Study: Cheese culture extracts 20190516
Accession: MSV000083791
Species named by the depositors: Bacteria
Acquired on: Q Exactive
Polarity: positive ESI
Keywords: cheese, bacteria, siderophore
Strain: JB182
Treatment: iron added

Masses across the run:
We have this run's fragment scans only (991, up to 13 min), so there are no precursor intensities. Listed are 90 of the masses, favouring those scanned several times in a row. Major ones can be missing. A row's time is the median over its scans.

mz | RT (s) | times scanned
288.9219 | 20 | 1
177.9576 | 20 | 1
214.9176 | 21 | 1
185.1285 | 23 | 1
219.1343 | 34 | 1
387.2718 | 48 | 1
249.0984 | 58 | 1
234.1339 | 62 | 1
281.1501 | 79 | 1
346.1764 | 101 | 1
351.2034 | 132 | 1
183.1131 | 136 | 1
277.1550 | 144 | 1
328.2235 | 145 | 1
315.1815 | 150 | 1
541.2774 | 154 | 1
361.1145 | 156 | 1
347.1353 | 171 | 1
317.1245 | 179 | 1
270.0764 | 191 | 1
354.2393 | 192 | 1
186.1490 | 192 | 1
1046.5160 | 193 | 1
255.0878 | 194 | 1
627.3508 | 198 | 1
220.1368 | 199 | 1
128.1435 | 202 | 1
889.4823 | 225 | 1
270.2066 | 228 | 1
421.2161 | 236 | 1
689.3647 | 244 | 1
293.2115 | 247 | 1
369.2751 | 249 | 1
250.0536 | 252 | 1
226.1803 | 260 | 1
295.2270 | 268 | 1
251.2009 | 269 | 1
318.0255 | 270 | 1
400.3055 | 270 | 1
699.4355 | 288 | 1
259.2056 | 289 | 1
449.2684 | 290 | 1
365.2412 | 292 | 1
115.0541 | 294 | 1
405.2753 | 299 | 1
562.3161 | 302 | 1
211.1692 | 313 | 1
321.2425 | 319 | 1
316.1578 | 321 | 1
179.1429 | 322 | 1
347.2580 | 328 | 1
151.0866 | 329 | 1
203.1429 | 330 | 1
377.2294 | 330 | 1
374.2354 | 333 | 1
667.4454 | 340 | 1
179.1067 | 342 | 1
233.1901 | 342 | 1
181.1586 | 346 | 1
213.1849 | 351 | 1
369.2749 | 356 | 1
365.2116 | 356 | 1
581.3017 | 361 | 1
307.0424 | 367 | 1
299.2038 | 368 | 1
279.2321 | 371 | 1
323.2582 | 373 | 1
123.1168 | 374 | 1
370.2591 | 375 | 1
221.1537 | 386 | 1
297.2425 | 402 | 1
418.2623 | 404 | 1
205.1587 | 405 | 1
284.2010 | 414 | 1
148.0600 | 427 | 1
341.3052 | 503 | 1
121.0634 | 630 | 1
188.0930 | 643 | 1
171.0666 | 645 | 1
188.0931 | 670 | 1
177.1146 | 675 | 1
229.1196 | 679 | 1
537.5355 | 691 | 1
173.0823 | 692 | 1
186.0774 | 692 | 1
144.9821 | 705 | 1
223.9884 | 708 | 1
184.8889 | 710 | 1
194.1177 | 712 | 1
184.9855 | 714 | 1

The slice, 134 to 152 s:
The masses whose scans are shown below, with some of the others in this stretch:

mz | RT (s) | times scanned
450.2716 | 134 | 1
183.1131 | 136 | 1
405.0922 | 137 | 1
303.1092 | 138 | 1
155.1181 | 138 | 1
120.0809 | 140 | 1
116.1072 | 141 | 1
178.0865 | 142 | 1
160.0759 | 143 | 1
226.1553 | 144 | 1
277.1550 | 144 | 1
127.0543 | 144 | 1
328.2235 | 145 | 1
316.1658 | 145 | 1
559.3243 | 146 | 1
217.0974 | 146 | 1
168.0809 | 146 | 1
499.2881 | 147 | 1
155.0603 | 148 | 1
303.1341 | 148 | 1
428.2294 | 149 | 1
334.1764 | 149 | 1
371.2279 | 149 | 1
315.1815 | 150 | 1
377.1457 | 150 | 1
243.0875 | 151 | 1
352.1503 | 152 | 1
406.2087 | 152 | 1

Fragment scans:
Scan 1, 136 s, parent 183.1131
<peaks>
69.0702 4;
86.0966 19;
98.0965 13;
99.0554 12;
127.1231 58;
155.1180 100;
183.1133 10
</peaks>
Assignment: Best ion formula, uncertain: C9H15N2O2+. (p = 0.76).
Ranked candidates for C9H14N2O2 [M+H]+: Cyclo-(dehydroAla-Ile), C=C1NC(=O)C(C(C)CC)NC1=O, p=0.08 | Cyclo(dehydroala-Leu), C=C1NC(=O)C(CC(C)C)NC1=O, p=0.05 | something else, p=0.87
Fragment ions: m/z 69.0702 C5H9+ | m/z 86.0966 C5H12N+ | m/z 98.0965 C6H12N+ | m/z 99.0554 C4H7N2O+ | m/z 127.1231 C7H15N2+ | m/z 155.1180 C8H15N2O+ | m/z 183.1133 C9H15N2O2+ (precursor)

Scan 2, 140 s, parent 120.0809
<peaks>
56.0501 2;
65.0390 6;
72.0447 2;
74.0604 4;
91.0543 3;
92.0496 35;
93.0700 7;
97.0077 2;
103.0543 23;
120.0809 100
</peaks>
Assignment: Composition C8H10N+; not identified further. Possibly formed in the source. (p = 1.00).
Fragment ions: m/z 56.0501 C3H6N+ | m/z 65.0390 C5H5+ | m/z 91.0543 C7H7+ | m/z 92.0496 C6H6N+ | m/z 93.0700 C7H9+ | m/z 103.0543 C8H7+ | m/z 120.0809 C8H10N+ (precursor)

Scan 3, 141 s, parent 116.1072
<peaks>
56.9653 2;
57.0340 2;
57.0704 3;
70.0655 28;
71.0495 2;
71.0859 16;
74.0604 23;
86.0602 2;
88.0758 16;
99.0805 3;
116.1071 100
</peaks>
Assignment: Composition C6H14NO+; not identified further. (p = 1.00). Likely class: Fatty Acyls.
Fragment ions: m/z 57.0340 C3H5O+ | m/z 57.0704 C4H9+ | m/z 70.0655 C4H8N+ | m/z 71.0495 C4H7O+ | m/z 71.0859 C5H11+ | m/z 74.0604 C3H8NO+ | m/z 86.0602 C4H8NO+ | m/z 88.0758 C4H10NO+ | m/z 99.0805 C6H11O+ | m/z 116.1071 C6H14NO+ (precursor)

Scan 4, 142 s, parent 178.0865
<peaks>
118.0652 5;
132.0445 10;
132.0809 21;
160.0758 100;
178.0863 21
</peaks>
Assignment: Ion C10H12NO2+, likely [M+H]+ of C10H11NO2; structure open. (p = 0.90).
Ranked candidates for C10H11NO2 [M+H]+: 3-(2-hydroxyethyl)-1,3-dihydroindol-2-one, O=C1Nc2ccccc2C1CCO, p=0.06 | 3-hydroxy-1,3,4,5-tetrahydro-1-benzazepin-2-one, O=C1Nc2ccccc2CCC1O, p=0.06 | 3a-Hydroxyfuroindoline, OC12CCOC1Nc1ccccc12, p=0.04 | CC1c2ccccc2NC(=O)C1O (in silico), p=0.03 | something else, p=0.81
Fragment ions: m/z 118.0652 C8H8N+ | m/z 132.0445 C8H6NO+ | m/z 132.0809 C9H10N+ | m/z 160.0758 C10H10NO+ | m/z 178.0863 C10H12NO2+ (precursor)

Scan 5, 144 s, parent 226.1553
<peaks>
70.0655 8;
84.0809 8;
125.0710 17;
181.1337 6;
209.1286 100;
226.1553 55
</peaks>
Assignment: Composition C11H20N3O2+; not identified further. (p = 0.99).
Fragment ions: m/z 70.0655 C4H8N+ | m/z 84.0809 C5H10N+ | m/z 125.0710 C6H9N2O+ | m/z 181.1337 C10H17N2O+ | m/z 209.1286 C11H17N2O2+ | m/z 226.1553 C11H20N3O2+ (precursor)

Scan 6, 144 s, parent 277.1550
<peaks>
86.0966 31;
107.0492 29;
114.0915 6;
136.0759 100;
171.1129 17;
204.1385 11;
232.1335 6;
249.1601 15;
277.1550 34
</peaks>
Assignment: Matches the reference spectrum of Cyclo(Tyr-Leu). Formula C15H20N2O3, ion [M+H]+, structure CC(C)CC1NC(=O)C(Cc2ccc(O)cc2)NC1=O. Stereochemistry is not determined.
Fragment ions: m/z 86.0966 C5H12N+ | m/z 107.0492 C7H7O+ | m/z 114.0915 C6H12NO+ | m/z 136.0759 C8H10NO+ | m/z 171.1129 C8H15N2O2+ | m/z 204.1385 C13H18NO+ | m/z 232.1335 C14H18NO2+ | m/z 249.1601 C14H21N2O2+ | m/z 277.1550 C15H21N2O3+ (precursor)

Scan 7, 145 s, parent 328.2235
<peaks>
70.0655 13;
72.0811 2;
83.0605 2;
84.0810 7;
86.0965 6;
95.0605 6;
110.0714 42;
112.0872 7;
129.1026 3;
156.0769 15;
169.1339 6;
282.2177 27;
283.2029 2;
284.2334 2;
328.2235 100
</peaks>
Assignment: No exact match. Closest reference: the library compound, CCCCCCCCC(C)NC(Cc1cnc[nH]1)C(=O)O ([M+H]+ 296.2333), shifted by +31.9898 (+O2). Ion C16H30N3O4+, neutral C16H29N3O4. Treat the relationship as a lead only.
Fragment ions: m/z 83.0605 C4H7N2+ | m/z 95.0605 C5H7N2+ | m/z 110.0714 C5H8N3+ | m/z 112.0872 C5H10N3+ | m/z 156.0769 C6H10N3O2+ | m/z 282.2177 C15H28N3O2+ | m/z 284.2334 C15H30N3O2+ | m/z 328.2235 C16H30N3O4+ (precursor)

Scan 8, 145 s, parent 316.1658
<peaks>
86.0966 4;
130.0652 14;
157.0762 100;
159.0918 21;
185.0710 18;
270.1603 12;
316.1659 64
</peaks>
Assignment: Composition C17H22N3O3+; not identified further. (p = 1.00). Likely class: Carboxylic acids and derivatives.
Fragment ions: m/z 86.0966 C5H12N+ | m/z 130.0652 C9H8N+ | m/z 157.0762 C10H9N2+ | m/z 159.0918 C10H11N2+ | m/z 185.0710 C11H9N2O+ | m/z 270.1603 C16H20N3O+ | m/z 316.1659 C17H22N3O3+ (precursor)

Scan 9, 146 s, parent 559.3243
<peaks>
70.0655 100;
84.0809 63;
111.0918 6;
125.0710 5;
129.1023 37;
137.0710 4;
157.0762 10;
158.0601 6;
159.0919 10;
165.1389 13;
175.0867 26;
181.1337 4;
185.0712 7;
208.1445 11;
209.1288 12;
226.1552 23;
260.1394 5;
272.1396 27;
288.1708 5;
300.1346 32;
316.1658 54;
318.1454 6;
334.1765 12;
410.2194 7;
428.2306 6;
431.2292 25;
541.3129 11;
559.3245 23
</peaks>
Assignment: Best ion formula, uncertain: C28H43N6O6+. (p = 0.69).
Fragment ions: m/z 70.0655 C4H8N+ | m/z 84.0809 C5H10N+ | m/z 111.0918 C6H11N2+ | m/z 125.0710 C6H9N2O+ | m/z 129.1023 C6H13N2O+ | m/z 137.0710 C7H9N2O+ | m/z 157.0762 C10H9N2+ | m/z 158.0601 C10H8NO+ | m/z 159.0919 C10H11N2+ | m/z 165.1389 C10H17N2+ | m/z 175.0867 C10H11N2O+ | m/z 181.1337 C10H17N2O+ | m/z 185.0712 C11H9N2O+ | m/z 208.1445 C11H18N3O+ | m/z 209.1288 C11H17N2O2+ | m/z 226.1552 C11H20N3O2+ | m/z 260.1394 C14H18N3O2+ | m/z 272.1396 C15H18N3O2+ | m/z 288.1708 C16H22N3O2+ | m/z 300.1346 C16H18N3O3+ | m/z 316.1658 C17H22N3O3+ | m/z 318.1454 C16H20N3O4+ | m/z 334.1765 C17H24N3O4+ | m/z 410.2194 C22H28N5O3+ | m/z 428.2306 C22H30N5O4+ | m/z 431.2292 C22H31N4O5+ | m/z 541.3129 C28H41N6O5+ | m/z 559.3245 C28H43N6O6+ (precursor)

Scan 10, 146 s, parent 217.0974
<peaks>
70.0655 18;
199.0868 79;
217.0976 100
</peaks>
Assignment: Ion C12H13N2O2+, likely [M+H]+ of C12H12N2O2; structure open. (p = 0.82).
Fragment ions: m/z 70.0655 C4H8N+ | m/z 199.0868 C12H11N2O+ | m/z 217.0976 C12H13N2O2+ (precursor)

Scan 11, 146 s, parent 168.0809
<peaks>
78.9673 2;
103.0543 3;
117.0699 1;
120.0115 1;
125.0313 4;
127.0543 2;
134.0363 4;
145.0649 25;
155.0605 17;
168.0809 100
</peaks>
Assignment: By mass alone: 127.0543 C10H7+.

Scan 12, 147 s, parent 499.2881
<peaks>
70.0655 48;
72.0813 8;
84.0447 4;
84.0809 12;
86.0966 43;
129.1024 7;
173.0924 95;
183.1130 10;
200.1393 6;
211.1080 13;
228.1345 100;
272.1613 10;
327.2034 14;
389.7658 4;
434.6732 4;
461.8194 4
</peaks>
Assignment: Ion C22H39N6O7+, likely [M+H]+ of C22H38N6O7; structure open. (p = 0.95).
Fragment ions: m/z 70.0655 C4H8N+ | m/z 72.0813 C4H10N+ | m/z 84.0447 C4H6NO+ | m/z 84.0809 C5H10N+ | m/z 86.0966 C5H12N+ | m/z 129.1024 C6H13N2O+ | m/z 173.0924 C7H13N2O3+ | m/z 183.1130 C9H15N2O2+ | m/z 200.1393 C9H18N3O2+ | m/z 211.1080 C10H15N2O3+ | m/z 228.1345 C10H18N3O3+ | m/z 272.1613 C12H22N3O4+ | m/z 327.2034 C15H27N4O4+

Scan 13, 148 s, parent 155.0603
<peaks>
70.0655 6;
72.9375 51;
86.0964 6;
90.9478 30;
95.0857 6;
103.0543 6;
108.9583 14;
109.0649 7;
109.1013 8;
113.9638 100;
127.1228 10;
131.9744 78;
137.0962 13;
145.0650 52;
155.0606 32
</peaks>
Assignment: Unassigned.

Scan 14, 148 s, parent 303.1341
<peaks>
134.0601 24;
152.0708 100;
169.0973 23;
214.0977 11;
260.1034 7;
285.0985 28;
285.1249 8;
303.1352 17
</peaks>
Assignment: Composition C16H19N2O4+; not identified further. (p = 0.97).
Fragment ions: m/z 134.0601 C8H8NO+ | m/z 152.0708 C8H10NO2+ | m/z 169.0973 C8H13N2O2+ | m/z 303.1352 C16H19N2O4+ (precursor)

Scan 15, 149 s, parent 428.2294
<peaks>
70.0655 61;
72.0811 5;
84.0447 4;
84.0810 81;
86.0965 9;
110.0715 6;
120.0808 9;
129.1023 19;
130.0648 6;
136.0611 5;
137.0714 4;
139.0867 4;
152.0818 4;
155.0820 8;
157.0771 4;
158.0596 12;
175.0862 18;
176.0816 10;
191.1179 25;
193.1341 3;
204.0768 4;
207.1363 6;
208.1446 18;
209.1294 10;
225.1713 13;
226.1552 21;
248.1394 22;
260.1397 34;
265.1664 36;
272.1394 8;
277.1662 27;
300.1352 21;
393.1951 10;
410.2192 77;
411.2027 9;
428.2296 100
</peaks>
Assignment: Composition C22H30N5O4+; not identified further. (p = 0.98).
Fragment ions: m/z 70.0655 C4H8N+ | m/z 72.0811 C4H10N+ | m/z 84.0447 C4H6NO+ | m/z 84.0810 C5H10N+ | m/z 86.0965 C5H12N+ | m/z 110.0715 C5H8N3+ | m/z 120.0808 C8H10N+ | m/z 129.1023 C6H13N2O+ | m/z 130.0648 C9H8N+ | m/z 137.0714 C7H9N2O+ | m/z 139.0867 C7H11N2O+ | m/z 152.0818 C7H10N3O+ | m/z 155.0820 C7H11N2O2+ | m/z 157.0771 C10H9N2+ | m/z 158.0596 C10H8NO+ | m/z 175.0862 C10H11N2O+ | m/z 176.0816 C9H10N3O+ | m/z 191.1179 C11H15N2O+ | m/z 193.1341 C11H17N2O+ | m/z 204.0768 C10H10N3O2+ | m/z 208.1446 C11H18N3O+ | m/z 209.1294 C11H17N2O2+ | m/z 225.1713 C11H21N4O+ | m/z 226.1552 C11H20N3O2+ | m/z 248.1394 C13H18N3O2+ | m/z 260.1397 C14H18N3O2+ | m/z 265.1664 C13H21N4O2+ | m/z 272.1394 C15H18N3O2+ | m/z 277.1662 C14H21N4O2+ | m/z 300.1352 C16H18N3O3+ | m/z 410.2192 C22H28N5O3+ | m/z 411.2027 C22H27N4O4+ | m/z 428.2296 C22H30N5O4+ (precursor)

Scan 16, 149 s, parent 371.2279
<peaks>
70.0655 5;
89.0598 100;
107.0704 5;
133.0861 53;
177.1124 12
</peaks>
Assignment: C16H34O9, seen as [M+H]+; assigned to Octaethylene glycol, OCCOCCOCCOCCOCCOCCOCCOCCO. (p = 0.92).
Ranked candidates for C16H34O9 [M+H]+: Octaethylene glycol, OCCOCCOCCOCCOCCOCCOCCOCCO, p=0.92 | something else, p=0.08
Fragment ions: m/z 89.0598 C4H9O2+ | m/z 107.0704 C4H11O3+ | m/z 133.0861 C6H13O3+ | m/z 177.1124 C8H17O4+

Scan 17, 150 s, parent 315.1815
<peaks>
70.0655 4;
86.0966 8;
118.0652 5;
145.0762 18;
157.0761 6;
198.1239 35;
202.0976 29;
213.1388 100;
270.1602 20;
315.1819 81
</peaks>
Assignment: Best ion formula, uncertain: C17H23N4O2+. (p = 0.86).
Fragment ions: m/z 70.0655 C4H8N+ | m/z 86.0966 C5H12N+ | m/z 118.0652 C8H8N+ | m/z 145.0762 C9H9N2+ | m/z 157.0761 C10H9N2+ | m/z 198.1239 C9H16N3O2+ | m/z 202.0976 C11H12N3O+ | m/z 213.1388 C14H17N2+ | m/z 270.1602 C16H20N3O+ | m/z 315.1819 C17H23N4O2+ (precursor)

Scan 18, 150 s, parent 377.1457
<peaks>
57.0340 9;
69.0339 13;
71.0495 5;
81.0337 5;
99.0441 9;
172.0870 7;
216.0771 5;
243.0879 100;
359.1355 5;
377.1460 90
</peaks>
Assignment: [M+H]+, C17H20N4O6, Cc1cc2nc3c(O)nc(=O)nc-3n(CC(O)C(O)C(O)CO)c2cc1C, Riboflavin [level 2].
Fragment ions: m/z 57.0340 C3H5O+ | m/z 69.0339 C4H5O+ | m/z 71.0495 C4H7O+ | m/z 81.0337 C5H5O+ | m/z 99.0441 C5H7O2+ | m/z 172.0870 C10H10N3+ | m/z 216.0771 C11H10N3O2+ | m/z 243.0879 C12H11N4O2+ | m/z 359.1355 C17H19N4O5+ | m/z 377.1460 C17H21N4O6+ (precursor)

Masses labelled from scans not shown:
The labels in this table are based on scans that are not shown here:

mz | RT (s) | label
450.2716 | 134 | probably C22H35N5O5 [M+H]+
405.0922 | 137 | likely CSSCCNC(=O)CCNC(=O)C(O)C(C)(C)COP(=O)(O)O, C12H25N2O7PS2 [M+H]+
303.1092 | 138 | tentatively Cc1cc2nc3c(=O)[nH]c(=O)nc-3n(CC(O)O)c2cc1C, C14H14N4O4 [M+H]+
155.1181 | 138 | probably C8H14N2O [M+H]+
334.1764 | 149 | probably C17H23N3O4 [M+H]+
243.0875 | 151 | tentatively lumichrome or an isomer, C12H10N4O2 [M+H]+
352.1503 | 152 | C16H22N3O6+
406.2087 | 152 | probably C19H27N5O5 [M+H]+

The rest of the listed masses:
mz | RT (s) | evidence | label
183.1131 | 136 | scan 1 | tentatively C9H15N2O2+
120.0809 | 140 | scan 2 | C8H10N+
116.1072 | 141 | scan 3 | C6H14NO+
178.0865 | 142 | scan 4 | probably C10H11NO2 [M+H]+
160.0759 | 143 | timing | probably [M+H-H2O]+ of the molecule that gives 178.0865 (C10H11NO2)
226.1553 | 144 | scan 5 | C11H20N3O2+
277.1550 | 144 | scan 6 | putatively Cyclo(Tyr-Leu) or an isomer, C15H20N2O3 [M+H]+
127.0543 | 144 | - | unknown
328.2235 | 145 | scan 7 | probably C16H29N3O4 [M+H]+
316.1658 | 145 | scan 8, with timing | probably [M+H-H2O]+ of the molecule that gives 334.1764 (C17H23N3O4)
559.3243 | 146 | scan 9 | tentatively C28H43N6O6+
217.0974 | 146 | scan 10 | probably C12H12N2O2 [M+H]+
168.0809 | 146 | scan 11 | unknown
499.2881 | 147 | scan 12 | probably C22H38N6O7 [M+H]+
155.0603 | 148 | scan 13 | unknown
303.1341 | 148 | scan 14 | C16H19N2O4+
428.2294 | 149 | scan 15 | C22H30N5O4+
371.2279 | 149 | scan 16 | Octaethylene glycol, C16H34O9 [M+H]+, usually a lab contaminant
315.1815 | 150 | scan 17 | tentatively C17H23N4O2+
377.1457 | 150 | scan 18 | putatively Riboflavin, C17H20N4O6 [M+H]+

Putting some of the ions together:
- At 142 s, 2 masses probably come from one molecule, C10H11NO2: 178.0865 [M+H]+ and 160.0759 [M+H-H2O]+.
- At 149 s, 2 masses probably come from one molecule, C17H23N3O4: 334.1764 [M+H]+ and 316.1658 [M+H-H2O]+.